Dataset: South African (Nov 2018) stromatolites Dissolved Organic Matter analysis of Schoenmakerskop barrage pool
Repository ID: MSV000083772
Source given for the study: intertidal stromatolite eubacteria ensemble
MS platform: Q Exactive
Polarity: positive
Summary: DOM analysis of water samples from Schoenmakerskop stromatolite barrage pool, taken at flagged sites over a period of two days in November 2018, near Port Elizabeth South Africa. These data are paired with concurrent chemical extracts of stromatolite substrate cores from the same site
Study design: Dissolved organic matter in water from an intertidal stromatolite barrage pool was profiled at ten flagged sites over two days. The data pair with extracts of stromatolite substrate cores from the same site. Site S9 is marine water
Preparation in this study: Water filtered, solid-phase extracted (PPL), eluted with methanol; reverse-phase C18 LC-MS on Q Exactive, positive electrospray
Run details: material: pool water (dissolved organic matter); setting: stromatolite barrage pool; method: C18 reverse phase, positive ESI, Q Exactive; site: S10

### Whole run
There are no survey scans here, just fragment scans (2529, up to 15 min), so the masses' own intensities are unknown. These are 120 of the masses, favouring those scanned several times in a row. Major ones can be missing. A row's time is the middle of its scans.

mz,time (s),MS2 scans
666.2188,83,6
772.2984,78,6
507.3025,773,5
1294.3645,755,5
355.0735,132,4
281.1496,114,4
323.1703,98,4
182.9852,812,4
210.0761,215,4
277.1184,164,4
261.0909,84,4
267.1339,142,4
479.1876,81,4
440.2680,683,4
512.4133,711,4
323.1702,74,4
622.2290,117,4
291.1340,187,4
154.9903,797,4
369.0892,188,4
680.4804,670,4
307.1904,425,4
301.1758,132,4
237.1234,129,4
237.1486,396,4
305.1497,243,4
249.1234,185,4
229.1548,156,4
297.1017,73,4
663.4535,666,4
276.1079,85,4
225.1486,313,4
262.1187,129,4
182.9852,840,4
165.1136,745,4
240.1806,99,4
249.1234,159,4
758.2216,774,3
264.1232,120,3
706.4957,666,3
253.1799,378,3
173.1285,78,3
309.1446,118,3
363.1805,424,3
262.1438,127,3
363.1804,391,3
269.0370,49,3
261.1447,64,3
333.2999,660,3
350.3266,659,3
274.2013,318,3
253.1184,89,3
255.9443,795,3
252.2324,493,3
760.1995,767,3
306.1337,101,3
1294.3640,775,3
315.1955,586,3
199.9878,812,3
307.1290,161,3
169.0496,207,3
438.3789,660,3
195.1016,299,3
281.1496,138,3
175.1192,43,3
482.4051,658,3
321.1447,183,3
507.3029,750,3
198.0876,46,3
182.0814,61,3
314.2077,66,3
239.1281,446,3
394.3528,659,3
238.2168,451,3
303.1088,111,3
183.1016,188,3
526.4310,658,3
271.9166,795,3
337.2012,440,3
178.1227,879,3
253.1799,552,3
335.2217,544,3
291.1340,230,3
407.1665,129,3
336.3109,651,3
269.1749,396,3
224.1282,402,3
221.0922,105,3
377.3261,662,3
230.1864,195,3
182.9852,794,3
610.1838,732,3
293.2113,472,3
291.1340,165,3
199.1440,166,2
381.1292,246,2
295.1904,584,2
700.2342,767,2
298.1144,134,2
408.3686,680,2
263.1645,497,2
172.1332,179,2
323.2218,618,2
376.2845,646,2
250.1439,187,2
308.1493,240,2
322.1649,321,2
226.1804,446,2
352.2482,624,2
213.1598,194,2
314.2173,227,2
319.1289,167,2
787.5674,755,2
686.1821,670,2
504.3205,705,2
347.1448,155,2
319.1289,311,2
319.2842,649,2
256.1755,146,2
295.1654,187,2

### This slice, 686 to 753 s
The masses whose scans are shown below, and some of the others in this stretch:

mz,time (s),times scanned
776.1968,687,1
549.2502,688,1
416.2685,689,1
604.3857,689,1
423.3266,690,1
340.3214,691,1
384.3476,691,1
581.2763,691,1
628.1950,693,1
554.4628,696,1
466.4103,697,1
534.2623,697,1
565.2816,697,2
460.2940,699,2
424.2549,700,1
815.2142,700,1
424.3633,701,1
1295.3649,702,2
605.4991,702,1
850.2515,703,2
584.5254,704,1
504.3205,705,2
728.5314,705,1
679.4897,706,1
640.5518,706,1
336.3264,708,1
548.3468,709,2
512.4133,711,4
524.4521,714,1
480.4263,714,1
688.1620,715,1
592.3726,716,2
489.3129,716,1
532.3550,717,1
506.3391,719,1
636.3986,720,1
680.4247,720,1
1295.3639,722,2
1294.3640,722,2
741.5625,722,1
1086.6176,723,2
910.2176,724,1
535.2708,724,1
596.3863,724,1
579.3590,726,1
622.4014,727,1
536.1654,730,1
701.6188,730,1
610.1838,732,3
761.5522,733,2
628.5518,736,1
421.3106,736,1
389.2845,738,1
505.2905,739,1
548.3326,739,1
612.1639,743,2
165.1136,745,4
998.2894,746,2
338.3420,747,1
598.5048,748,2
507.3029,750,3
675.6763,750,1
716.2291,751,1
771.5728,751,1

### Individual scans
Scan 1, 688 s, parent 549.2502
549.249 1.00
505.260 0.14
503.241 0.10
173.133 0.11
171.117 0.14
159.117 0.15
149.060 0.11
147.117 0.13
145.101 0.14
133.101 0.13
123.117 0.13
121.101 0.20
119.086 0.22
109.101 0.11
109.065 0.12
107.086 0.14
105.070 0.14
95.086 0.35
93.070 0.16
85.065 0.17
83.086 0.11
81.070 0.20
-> Ion formula probably C33H33N4O4+. This scan alone may not settle the call. (p = 0.83).
Fragment ions: 81.070 C6H9+ | 83.086 C6H11+ | 85.065 C5H9O+ | 93.070 C7H9+ | 95.086 C7H11+ | 105.070 C8H9+ | 107.086 C8H11+ | 109.065 C7H9O+ | 109.101 C8H13+ | 119.086 C9H11+ | 123.117 C9H15+ | 133.101 C10H13+ | 145.101 C11H13+ | 147.117 C11H15+ | 149.060 C9H9O2+ | 159.117 C12H15+ | 171.117 C13H15+ | 173.133 C13H17+ | 505.260 C32H33N4O2+ (loss of CO2) | 549.249 C33H33N4O4+ (precursor)

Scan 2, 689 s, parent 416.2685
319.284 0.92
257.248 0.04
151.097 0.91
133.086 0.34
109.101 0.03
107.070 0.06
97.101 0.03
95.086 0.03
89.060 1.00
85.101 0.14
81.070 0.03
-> Tentatively 2-[2-(2-dodecoxyethoxy)ethoxy]ethyl hydrogen sulfate, CCCCCCCCCCCCOCCOCCOCCOS(=O)(=O)O or a related isomer (C18H38O7S, [M+NH4]+). (p = 0.70). Class: Organic sulfuric acids and derivatives.
Fragment ions: 85.101 C6H13+ | 89.060 C4H9O2+ | 107.070 C4H11O3+ | 133.086 C6H13O3+ | 151.097 C6H15O4+ | 257.248 C16H33O2+ | 319.284 C18H39O4+ (loss of H3NO3S)

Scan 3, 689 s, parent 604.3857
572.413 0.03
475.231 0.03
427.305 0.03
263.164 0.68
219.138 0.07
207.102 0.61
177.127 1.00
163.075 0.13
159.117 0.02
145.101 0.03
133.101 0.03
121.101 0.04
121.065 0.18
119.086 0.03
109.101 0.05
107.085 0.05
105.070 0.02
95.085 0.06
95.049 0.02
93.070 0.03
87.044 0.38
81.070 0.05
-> Likely Cc1cc(CCC(=O)OCCOCCOCCOC(=O)CCc2cc(C)c(O)c(C(C)(C)C)c2)cc(C(C)(C)C)c1O (C34H50O8, [M+NH4]+). (p = 0.82).
Possible structures for C34H50O8 [M+NH4]+ (probability): Cc1cc(CCC(=O)OCCOCCOCCOC(=O)CCc2cc(C)c(O)c(C(C)(C)C)c2)cc(C(C)(C)C)c1O, p=82% | other, p=18%
Fragment ions: 81.070 C6H9+ | 87.044 C4H7O2+ | 95.085 C7H11+ | 107.085 C8H11+ | 109.101 C8H13+ | 121.065 C8H9O+ | 163.075 C10H11O2+ | 177.127 C12H17O+ | 207.102 C12H15O3+ | 219.138 C14H19O2+ | 263.164 C16H23O3+

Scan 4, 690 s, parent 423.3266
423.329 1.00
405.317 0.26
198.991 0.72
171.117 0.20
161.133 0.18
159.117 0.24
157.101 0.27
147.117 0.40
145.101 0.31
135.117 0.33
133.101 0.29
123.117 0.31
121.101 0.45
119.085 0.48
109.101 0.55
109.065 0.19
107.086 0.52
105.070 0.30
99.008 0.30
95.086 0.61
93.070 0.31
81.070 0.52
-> Neutral losses: H2O to 405.317. Low-mass fragments fit 171.117 C13H15+, 161.133 C12H17+, 159.117 C12H15+, 157.101 C12H13+, 147.117 C11H15+, 145.101 C11H13+, 135.117 C10H15+, 133.101 C10H13+, 123.117 C9H15+, 119.085 C9H11+, 109.101 C8H13+, 109.065 C7H9O+, 107.086 C8H11+, 105.070 C8H9+, 99.008 C4H3O3+, 95.086 C7H11+, 93.070 C7H9+, 81.070 C6H9+. No formula scored well. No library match.

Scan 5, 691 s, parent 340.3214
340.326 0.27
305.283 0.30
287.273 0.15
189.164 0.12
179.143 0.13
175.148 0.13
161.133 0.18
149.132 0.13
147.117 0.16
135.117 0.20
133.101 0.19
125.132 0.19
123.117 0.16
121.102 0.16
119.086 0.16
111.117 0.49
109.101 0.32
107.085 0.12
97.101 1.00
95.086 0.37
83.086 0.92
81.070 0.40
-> The ion is C21H42NO2+. (p = 0.99).
Fragment ions: 81.070 C6H9+ | 83.086 C6H11+ | 95.086 C7H11+ | 97.101 C7H13+ | 107.085 C8H11+ | 109.101 C8H13+ | 111.117 C8H15+ | 119.086 C9H11+ | 123.117 C9H15+ | 125.132 C9H17+ | 133.101 C10H13+ | 135.117 C10H15+ | 147.117 C11H15+ | 149.132 C11H17+ | 161.133 C12H17+ | 175.148 C13H19+ | 179.143 C12H19O+ | 287.273 C21H35+ (loss of 2 H2O + NH3) | 305.283 C21H37O+ (loss of H2O + NH3)

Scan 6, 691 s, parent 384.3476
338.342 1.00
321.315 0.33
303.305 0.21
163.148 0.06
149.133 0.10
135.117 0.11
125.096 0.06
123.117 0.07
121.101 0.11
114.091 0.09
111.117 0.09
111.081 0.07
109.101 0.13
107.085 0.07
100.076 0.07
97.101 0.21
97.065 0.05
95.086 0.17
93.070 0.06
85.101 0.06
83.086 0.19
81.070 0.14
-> Ion C23H46NO3+, likely [M+H]+ of C23H45NO3; structure open. (p = 0.98).
Possible structures for C23H45NO3 [M+H]+ (probability): 23-amino-23-oxotricosanoic acid, NC(=O)CCCCCCCCCCCCCCCCCCCCCC(=O)O, p=14% | other, p=86%
Fragment ions: 81.070 C6H9+ | 83.086 C6H11+ | 85.101 C6H13+ | 93.070 C7H9+ | 95.086 C7H11+ | 97.065 C6H9O+ | 97.101 C7H13+ | 100.076 C5H10NO+ | 107.085 C8H11+ | 109.101 C8H13+ | 111.081 C7H11O+ | 111.117 C8H15+ | 114.091 C6H12NO+ | 123.117 C9H15+ | 125.096 C8H13O+ | 135.117 C10H15+ | 149.133 C11H17+ | 163.148 C12H19+ | 303.305 C22H39+ | 321.315 C22H41O+ (loss of CH5NO2) | 338.342 C22H44NO+ (loss of CH2O2)

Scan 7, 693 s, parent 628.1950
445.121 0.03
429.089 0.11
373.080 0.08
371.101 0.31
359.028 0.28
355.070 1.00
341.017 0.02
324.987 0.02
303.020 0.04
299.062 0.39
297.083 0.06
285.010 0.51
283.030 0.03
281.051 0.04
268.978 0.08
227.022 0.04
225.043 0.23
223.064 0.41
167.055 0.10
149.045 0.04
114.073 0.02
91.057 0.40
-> Likely siloxane background ion. (p = 0.95)

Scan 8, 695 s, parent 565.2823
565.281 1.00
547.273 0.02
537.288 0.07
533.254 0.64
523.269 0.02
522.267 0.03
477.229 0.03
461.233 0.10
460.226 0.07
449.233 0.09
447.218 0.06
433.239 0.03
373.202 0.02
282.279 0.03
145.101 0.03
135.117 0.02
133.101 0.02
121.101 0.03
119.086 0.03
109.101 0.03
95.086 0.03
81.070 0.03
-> Ion C34H37N4O4+, likely [M+H]+ of C34H36N4O4; structure open. (p = 0.86).
Possible structures for C34H36N4O4 [M+H]+ (probability): C=Cc1c2[nH]c(c1C)C=C1NC(=C3c4[nH]c(c(C)c4C(=O)C3C(=O)OC)C=c3[nH]c(c(C=O)c3CC)=C2)C(CC)C1C, p=16% | C=Cc1c2[nH]c(c1C)C=C1NC(=C3c4[nH]c(c(C)c4C(=O)C3C(=O)OC)C=c3[nH]c(c(C)c3C)=C2)C(CCC=O)C1C, p=9% | C=CC1=C(C)c2cc3nc(c4c5[nH]c(cc6[nH]c(cc1n2)c(C)c6CC)c(C)c5COC4=O)C(CCC(=O)OC)C3C, p=6% | other, p=69%
Fragment ions: 81.070 C6H9+ | 95.086 C7H11+ | 109.101 C8H13+ | 119.086 C9H11+ | 145.101 C11H13+ | 433.239 C29H29N4+ (loss of C5H8O4) | 447.218 C29H27N4O+ (loss of C5H10O3) | 449.233 C29H29N4O+ (loss of C5H8O3) | 460.226 C32H30NO2+ (loss of C2H7N3O2) | 461.233 C30H29N4O+ (loss of C4H8O3) | 533.254 C33H33N4O3+ (loss of CH4O) | 565.281 C34H37N4O4+ (precursor)

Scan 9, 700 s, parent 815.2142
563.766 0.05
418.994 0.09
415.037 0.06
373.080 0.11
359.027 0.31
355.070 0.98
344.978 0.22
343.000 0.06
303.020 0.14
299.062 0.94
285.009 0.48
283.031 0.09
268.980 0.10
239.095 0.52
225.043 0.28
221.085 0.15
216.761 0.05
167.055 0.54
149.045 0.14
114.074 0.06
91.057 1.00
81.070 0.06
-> Likely siloxane background ion. (p = 0.95)

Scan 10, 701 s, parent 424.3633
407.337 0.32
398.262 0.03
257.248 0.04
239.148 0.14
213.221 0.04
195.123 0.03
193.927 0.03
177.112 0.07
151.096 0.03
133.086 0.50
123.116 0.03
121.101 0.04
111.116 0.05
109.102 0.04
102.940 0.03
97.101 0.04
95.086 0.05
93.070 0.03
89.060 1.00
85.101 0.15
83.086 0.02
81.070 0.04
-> Laureth-5, CCCCCCCCCCCCOCCOCCOCCOCCOCCO or a close isomer (C22H46O6, [M+NH4]+). (p = 0.93). Class: Organooxygen compounds.
Possible structures for C22H46O6 [M+NH4]+ (probability): Laureth-5, CCCCCCCCCCCCOCCOCCOCCOCCOCCO, p=40% | other, p=60%
Fragment ions: 85.101 C6H13+ | 95.086 C7H11+ | 111.116 C8H15+ | 239.148 C10H23O6+ (loss of C12H27N) | 407.337 C22H47O6+ (loss of NH3)

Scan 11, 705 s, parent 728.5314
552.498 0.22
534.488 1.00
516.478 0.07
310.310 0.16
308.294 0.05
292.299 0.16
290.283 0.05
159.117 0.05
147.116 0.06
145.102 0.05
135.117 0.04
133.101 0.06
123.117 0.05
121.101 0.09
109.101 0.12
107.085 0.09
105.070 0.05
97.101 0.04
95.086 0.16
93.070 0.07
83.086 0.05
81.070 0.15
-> Ion formula probably C40H74NO10+. (p = 0.64).
Fragment ions: 81.070 C6H9+ | 83.086 C6H11+ | 93.070 C7H9+ | 95.086 C7H11+ | 97.101 C7H13+ | 105.070 C8H9+ | 107.085 C8H11+ | 109.101 C8H13+ | 123.117 C9H15+ | 133.101 C10H13+ | 135.117 C10H15+ | 145.102 C11H13+ | 147.116 C11H15+ | 159.117 C12H15+ | 290.283 C20H36N+ | 292.299 C20H38N+ | 308.294 C20H38NO+ | 310.310 C20H40NO+ | 516.478 C34H62NO2+ | 534.488 C34H64NO3+ (loss of C6H10O7) | 552.498 C34H66NO4+ (loss of C6H8O6)

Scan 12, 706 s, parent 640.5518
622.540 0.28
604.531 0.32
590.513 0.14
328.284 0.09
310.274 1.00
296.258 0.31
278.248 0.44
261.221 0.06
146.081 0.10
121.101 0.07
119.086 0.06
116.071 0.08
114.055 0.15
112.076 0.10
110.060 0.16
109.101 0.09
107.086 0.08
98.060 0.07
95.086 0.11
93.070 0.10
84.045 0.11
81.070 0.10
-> The ion is C38H74NO6+. (p = 0.98).
Fragment ions: 81.070 C6H9+ | 84.045 C4H6NO+ | 93.070 C7H9+ | 95.086 C7H11+ | 98.060 C5H8NO+ | 107.086 C8H11+ | 109.101 C8H13+ | 110.060 C6H8NO+ | 112.076 C6H10NO+ | 114.055 C5H8NO2+ | 116.071 C5H10NO2+ | 119.086 C9H11+ | 146.081 C6H12NO3+ | 261.221 C18H29O+ | 278.248 C18H32NO+ | 296.258 C18H34NO2+ | 310.274 C19H36NO2+ | 328.284 C19H38NO3+ | 590.513 C37H68NO4+ | 604.531 C38H70NO4+ (loss of 2 H2O) | 622.540 C38H72NO5+ (loss of H2O)

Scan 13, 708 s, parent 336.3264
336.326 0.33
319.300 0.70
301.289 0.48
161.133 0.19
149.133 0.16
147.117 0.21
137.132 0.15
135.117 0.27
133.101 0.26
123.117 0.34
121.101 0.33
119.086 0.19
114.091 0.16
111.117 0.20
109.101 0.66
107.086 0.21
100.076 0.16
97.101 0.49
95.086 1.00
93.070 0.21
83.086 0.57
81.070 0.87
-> Ion C22H42NO+, likely [M+H]+ of C22H41NO; structure open. (p = 0.95).
Fragment ions: 81.070 C6H9+ | 83.086 C6H11+ | 93.070 C7H9+ | 95.086 C7H11+ | 97.101 C7H13+ | 100.076 C5H10NO+ | 107.086 C8H11+ | 109.101 C8H13+ | 111.117 C8H15+ | 114.091 C6H12NO+ | 119.086 C9H11+ | 123.117 C9H15+ | 133.101 C10H13+ | 135.117 C10H15+ | 137.132 C10H17+ (loss of C12H25NO) | 147.117 C11H15+ | 149.133 C11H17+ (loss of C11H25NO) | 161.133 C12H17+ | 301.289 C22H37+ (loss of H2O + NH3) | 319.300 C22H39O+ (loss of NH3) | 336.326 C22H42NO+ (precursor)

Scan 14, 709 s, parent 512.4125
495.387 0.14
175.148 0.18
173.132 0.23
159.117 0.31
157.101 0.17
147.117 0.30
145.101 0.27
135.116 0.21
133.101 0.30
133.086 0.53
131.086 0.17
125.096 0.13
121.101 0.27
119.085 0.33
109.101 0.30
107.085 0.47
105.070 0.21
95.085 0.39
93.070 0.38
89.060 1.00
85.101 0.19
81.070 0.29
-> Low-mass fragments fit 173.132 C13H17+, 159.117 C12H15+, 157.101 C12H13+, 147.117 C11H15+, 145.101 C11H13+, 135.116 C10H15+, 133.101 C10H13+, 133.086 C6H13O3+, 131.086 C10H11+, 125.096 C8H13O+, 119.085 C9H11+, 109.101 C8H13+, 107.085 C8H11+, 105.070 C8H9+, 95.085 C7H11+, 93.070 C7H9+, 89.060 C4H9O2+, 85.101 C6H13+, 81.070 C6H9+. No formula scored well. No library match.

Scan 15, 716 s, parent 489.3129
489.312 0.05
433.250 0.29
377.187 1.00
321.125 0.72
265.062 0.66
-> Ion C29H46O4P+, likely [M+H]+ of C29H45O4P; structure open. (p = 0.95).
Fragment ions: 265.062 C13H14O4P+ | 321.125 C17H22O4P+ (loss of C12H24) | 377.187 C21H30O4P+ (loss of C8H16) | 433.250 C25H38O4P+ (loss of C4H8) | 489.312 C29H46O4P+ (precursor)

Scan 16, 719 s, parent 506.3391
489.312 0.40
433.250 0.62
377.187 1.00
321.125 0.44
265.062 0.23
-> Comes out with scan 15, and together they fit one molecule, C29H45O4P, as [M+H]+ there and [M+NH4]+ here. [M+NH4]+ of C29H45O4P; best candidate, uncertain: bis(2,4-ditert-butylphenyl) methyl phosphate, COP(=O)(Oc1ccc(C(C)(C)C)cc1C(C)(C)C)Oc1ccc(C(C)(C)C)cc1C(C)(C)C. (p = 0.64).
Possible structures for C29H45O4P [M+NH4]+ (probability): bis(2,4-ditert-butylphenyl) methyl phosphate, COP(=O)(Oc1ccc(C(C)(C)C)cc1C(C)(C)C)Oc1ccc(C(C)(C)C)cc1C(C)(C)C, p=64% | other, p=36%
Fragment ions: 265.062 C13H14O4P+ | 321.125 C17H22O4P+ (loss of C12H27N) | 377.187 C21H30O4P+ (loss of C8H19N) | 433.250 C25H38O4P+ (loss of C4H11N) | 489.312 C29H46O4P+ (loss of NH3)

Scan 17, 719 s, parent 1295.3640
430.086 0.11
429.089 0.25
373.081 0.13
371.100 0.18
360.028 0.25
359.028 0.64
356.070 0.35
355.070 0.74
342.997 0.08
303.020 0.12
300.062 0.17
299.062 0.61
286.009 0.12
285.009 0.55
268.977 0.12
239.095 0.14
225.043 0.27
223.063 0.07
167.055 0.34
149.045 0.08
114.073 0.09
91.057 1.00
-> Likely siloxane background ion. (p = 0.95)

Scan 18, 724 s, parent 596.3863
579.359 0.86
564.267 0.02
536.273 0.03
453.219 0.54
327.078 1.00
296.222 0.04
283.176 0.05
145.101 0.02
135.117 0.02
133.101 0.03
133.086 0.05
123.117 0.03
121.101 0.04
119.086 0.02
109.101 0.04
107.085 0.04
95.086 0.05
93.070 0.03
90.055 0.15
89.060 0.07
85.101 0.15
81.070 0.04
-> Ion C36H55NO4P+, likely [M+NH4]+ of C36H51O4P; structure open. (p = 0.74).
Fragment ions: 81.070 C6H9+ | 85.101 C6H13+ | 95.086 C7H11+ | 107.085 C8H11+ | 109.101 C8H13+ | 327.078 C18H16O4P+ | 453.219 C27H34O4P+ (loss of C9H21N) | 579.359 C36H52O4P+ (loss of NH3)

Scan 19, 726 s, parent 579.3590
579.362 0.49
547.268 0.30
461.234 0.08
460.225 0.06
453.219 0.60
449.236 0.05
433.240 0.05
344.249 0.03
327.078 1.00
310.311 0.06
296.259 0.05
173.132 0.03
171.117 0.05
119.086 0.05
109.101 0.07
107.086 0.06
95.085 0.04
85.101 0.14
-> Appears at about the same time as scan 18, and together they fit one molecule, C36H51O4P, as [M+NH4]+ there and [M+H]+ here. So this ion is probably C36H52O4P+.
Fragment ions: 85.101 C6H13+ | 95.085 C7H11+ | 107.086 C8H11+ | 109.101 C8H13+ | 119.086 C9H11+ | 171.117 C13H15+ | 327.078 C18H16O4P+ | 453.219 C27H34O4P+ (loss of C9H18) | 579.362 C36H52O4P+ (precursor)

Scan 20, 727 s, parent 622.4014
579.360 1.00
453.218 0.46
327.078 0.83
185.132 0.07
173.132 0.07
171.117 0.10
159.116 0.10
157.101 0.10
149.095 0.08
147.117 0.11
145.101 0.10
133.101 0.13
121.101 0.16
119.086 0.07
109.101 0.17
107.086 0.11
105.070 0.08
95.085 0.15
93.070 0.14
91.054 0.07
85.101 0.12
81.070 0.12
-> Low-mass fragments fit 173.132 C13H17+, 171.117 C13H15+, 159.116 C12H15+, 157.101 C12H13+, 147.117 C11H15+, 145.101 C11H13+, 133.101 C10H13+, 119.086 C9H11+, 109.101 C8H13+, 107.086 C8H11+, 105.070 C8H9+, 95.085 C7H11+, 93.070 C7H9+, 91.054 C7H7+, 85.101 C6H13+, 81.070 C6H9+. No formula scored well. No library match.

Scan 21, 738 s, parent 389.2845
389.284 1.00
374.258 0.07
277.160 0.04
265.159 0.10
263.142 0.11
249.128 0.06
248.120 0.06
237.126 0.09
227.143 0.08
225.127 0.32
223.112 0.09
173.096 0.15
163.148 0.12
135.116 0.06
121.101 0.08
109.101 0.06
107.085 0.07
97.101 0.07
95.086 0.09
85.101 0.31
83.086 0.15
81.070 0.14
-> Tentative formulas, best first: C28H37O+ 0.61. Under C28H37O+: fragment formulas: 265.159 C19H21O+, 263.142 C19H19O+, 249.128 C18H17O+, 237.126 C17H17O+, 227.143 C16H19O+, 225.127 C16H17O+, 223.112 C16H15O+, 173.096 C12H13O+, 163.148 C12H19+, 135.116 C10H15+, 109.101 C8H13+, 107.085 C8H11+, 97.101 C7H13+, 95.086 C7H11+, 85.101 C6H13+, 83.086 C6H11+, 81.070 C6H9+. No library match.

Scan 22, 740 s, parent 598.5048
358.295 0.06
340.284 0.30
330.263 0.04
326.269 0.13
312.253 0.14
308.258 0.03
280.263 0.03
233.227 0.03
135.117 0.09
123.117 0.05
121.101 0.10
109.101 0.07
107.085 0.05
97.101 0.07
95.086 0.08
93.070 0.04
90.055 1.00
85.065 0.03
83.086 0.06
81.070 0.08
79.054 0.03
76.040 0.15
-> Ion C35H68NO6+, likely [M+H]+ of C35H67NO6; structure open. (p = 0.82).
Fragment ions: 76.040 C2H6NO2+ | 81.070 C6H9+ | 83.086 C6H11+ | 90.055 C3H8NO2+ | 95.086 C7H11+ | 97.101 C7H13+ | 107.085 C8H11+ | 109.101 C8H13+ | 123.117 C9H15+ | 135.117 C10H15+ | 312.253 C18H34NO3+ | 326.269 C19H36NO3+ | 340.284 C20H38NO3+ | 358.295 C20H40NO4+

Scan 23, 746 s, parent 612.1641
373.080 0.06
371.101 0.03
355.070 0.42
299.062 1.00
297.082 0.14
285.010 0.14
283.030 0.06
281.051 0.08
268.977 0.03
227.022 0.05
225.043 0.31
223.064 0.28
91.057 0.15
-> Likely siloxane background ion. (p = 0.95)

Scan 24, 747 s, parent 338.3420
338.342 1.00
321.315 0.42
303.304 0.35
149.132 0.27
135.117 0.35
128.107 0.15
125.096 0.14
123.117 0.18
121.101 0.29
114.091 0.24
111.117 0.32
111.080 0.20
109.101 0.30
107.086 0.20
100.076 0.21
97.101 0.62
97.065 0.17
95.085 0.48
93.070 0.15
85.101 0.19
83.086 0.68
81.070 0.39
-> The ion is C22H44NO+. May be an in-source fragment. (p = 1.00).
Fragment ions: 81.070 C6H9+ | 83.086 C6H11+ | 85.101 C6H13+ | 93.070 C7H9+ | 95.085 C7H11+ | 97.065 C6H9O+ | 97.101 C7H13+ | 100.076 C5H10NO+ | 107.086 C8H11+ | 109.101 C8H13+ | 111.080 C7H11O+ | 111.117 C8H15+ | 114.091 C6H12NO+ | 123.117 C9H15+ | 125.096 C8H13O+ | 128.107 C7H14NO+ | 135.117 C10H15+ | 149.132 C11H17+ | 303.304 C22H39+ (loss of H2O + NH3) | 321.315 C22H41O+ (loss of NH3) | 338.342 C22H44NO+ (precursor)

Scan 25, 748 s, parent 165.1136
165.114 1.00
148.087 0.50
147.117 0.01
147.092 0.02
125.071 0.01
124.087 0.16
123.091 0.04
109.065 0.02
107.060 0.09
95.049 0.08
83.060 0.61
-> The ion is C8H13N4+. (p = 1.00).
Fragment ions: 83.060 C4H7N2+ (loss of C4H6N2) | 107.060 C6H7N2+ (loss of C2H6N2) | 123.091 C7H11N2+ (loss of CH2N2) | 124.087 C6H10N3+ (loss of C2H3N) | 148.087 C8H10N3+ (loss of NH3) | 165.114 C8H13N4+ (precursor)

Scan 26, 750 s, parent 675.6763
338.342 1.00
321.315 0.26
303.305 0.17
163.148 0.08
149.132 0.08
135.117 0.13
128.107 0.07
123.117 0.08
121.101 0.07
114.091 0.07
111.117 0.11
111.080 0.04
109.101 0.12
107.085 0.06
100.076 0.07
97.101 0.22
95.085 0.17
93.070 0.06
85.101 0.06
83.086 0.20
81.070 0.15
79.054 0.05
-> The ion is C44H87N2O2+. (p = 0.99).
Fragment ions: 79.054 C6H7+ | 81.070 C6H9+ | 83.086 C6H11+ | 85.101 C6H13+ | 93.070 C7H9+ | 95.085 C7H11+ | 97.101 C7H13+ | 100.076 C5H10NO+ | 107.085 C8H11+ | 109.101 C8H13+ | 111.080 C7H11O+ | 111.117 C8H15+ | 114.091 C6H12NO+ | 123.117 C9H15+ | 128.107 C7H14NO+ | 135.117 C10H15+ | 149.132 C11H17+ | 163.148 C12H19+ | 303.305 C22H39+ | 321.315 C22H41O+ | 338.342 C22H44NO+

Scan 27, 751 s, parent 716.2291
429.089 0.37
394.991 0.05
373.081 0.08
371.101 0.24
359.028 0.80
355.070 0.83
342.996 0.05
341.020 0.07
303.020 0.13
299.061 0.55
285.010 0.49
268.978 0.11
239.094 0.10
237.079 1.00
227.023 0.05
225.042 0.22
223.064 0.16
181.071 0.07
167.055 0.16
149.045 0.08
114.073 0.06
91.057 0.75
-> Likely siloxane background ion. (p = 0.95)

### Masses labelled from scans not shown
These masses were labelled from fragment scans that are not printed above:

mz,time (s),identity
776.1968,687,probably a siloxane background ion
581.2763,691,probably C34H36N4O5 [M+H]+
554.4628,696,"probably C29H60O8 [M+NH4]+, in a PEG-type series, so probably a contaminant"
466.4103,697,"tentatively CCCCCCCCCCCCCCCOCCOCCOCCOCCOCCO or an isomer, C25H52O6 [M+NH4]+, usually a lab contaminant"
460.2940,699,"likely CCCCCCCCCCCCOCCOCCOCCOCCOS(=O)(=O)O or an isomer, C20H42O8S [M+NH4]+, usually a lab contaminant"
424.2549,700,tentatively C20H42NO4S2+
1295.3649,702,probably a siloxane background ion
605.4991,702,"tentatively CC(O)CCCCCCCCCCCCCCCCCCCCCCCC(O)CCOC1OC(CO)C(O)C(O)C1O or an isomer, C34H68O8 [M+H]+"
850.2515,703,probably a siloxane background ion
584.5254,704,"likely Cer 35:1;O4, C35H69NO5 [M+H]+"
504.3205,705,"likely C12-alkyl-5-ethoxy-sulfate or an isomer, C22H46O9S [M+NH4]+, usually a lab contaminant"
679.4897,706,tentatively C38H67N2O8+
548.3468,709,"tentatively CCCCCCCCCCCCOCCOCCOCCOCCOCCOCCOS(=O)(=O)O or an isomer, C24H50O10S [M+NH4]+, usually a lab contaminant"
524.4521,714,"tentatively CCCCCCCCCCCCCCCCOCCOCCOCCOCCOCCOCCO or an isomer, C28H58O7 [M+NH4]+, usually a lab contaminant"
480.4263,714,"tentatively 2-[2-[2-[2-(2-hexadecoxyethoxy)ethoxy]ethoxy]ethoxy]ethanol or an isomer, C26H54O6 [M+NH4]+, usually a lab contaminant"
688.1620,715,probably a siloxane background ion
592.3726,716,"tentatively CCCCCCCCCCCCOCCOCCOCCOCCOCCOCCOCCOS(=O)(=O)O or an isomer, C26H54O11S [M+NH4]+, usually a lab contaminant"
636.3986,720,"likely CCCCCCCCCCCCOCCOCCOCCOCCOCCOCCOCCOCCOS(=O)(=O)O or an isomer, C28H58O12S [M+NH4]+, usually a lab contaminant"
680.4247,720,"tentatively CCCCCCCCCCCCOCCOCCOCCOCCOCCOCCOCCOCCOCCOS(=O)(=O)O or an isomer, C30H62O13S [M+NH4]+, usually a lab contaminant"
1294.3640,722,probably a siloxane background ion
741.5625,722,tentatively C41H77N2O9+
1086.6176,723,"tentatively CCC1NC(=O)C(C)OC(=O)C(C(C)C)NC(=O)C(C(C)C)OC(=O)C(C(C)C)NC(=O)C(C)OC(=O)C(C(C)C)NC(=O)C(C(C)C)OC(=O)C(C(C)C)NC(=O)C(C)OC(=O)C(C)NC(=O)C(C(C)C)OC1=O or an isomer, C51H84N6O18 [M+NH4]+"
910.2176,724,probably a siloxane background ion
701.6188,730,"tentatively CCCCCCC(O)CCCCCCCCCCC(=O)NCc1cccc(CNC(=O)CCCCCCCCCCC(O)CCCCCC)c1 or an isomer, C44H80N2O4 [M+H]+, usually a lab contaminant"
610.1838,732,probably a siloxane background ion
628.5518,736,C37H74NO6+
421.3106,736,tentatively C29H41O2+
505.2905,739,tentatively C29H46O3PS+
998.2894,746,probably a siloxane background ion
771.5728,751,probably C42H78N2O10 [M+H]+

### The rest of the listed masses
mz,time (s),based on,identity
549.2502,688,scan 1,tentatively C33H33N4O4+
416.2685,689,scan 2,"tentatively 2-[2-(2-dodecoxyethoxy)ethoxy]ethyl hydrogen sulfate or an isomer, C18H38O7S [M+NH4]+, usually a lab contaminant"
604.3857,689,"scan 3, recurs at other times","likely Cc1cc(CCC(=O)OCCOCCOCCOC(=O)CCc2cc(C)c(O)c(C(C)(C)C)c2)cc(C(C)(C)C)c1O, C34H50O8 [M+NH4]+, usually a lab contaminant (perhaps background, or a peak's tail)"
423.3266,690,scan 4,not assigned
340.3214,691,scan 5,C21H42NO2+
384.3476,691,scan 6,probably C23H45NO3 [M+H]+
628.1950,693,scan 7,probably a siloxane background ion
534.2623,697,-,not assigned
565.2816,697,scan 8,probably C34H36N4O4 [M+H]+
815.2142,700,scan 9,probably a siloxane background ion
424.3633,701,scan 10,"Laureth-5 or an isomer, C22H46O6 [M+NH4]+, usually a lab contaminant"
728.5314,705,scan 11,tentatively C40H74NO10+
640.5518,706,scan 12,C38H74NO6+
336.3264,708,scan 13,probably C22H41NO [M+H]+
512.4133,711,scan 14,not assigned
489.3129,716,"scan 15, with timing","probably [M+H]+ of the molecule that gives 506.3391 (tentatively bis(2,4-ditert-butylphenyl) methyl phosphate), usually a lab contaminant"
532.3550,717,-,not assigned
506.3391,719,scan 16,"tentatively bis(2,4-ditert-butylphenyl) methyl phosphate, C29H45O4P [M+NH4]+, usually a lab contaminant"
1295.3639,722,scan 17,probably a siloxane background ion
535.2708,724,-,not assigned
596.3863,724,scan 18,probably C36H51O4P [M+NH4]+
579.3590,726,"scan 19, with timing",probably [M+H]+ of the molecule that gives 596.3863 (C36H51O4P)
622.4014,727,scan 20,not assigned
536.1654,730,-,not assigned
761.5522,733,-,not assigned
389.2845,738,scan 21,not assigned
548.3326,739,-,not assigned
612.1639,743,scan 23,probably a siloxane background ion
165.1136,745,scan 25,C8H13N4+
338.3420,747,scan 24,C22H44NO+
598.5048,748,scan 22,probably C35H67NO6 [M+H]+
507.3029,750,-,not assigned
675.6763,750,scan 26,C44H87N2O2+
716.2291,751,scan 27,probably a siloxane background ion

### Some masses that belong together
- At 719 s, 2 masses probably come from one molecule, tentatively bis(2,4-ditert-butylphenyl) methyl phosphate (C29H45O4P), usually a lab contaminant: 506.3391 [M+NH4]+ and 489.3129 [M+H]+.
- At 724 s, 2 masses probably come from one molecule, C36H51O4P: 596.3863 [M+NH4]+ and 579.3590 [M+H]+.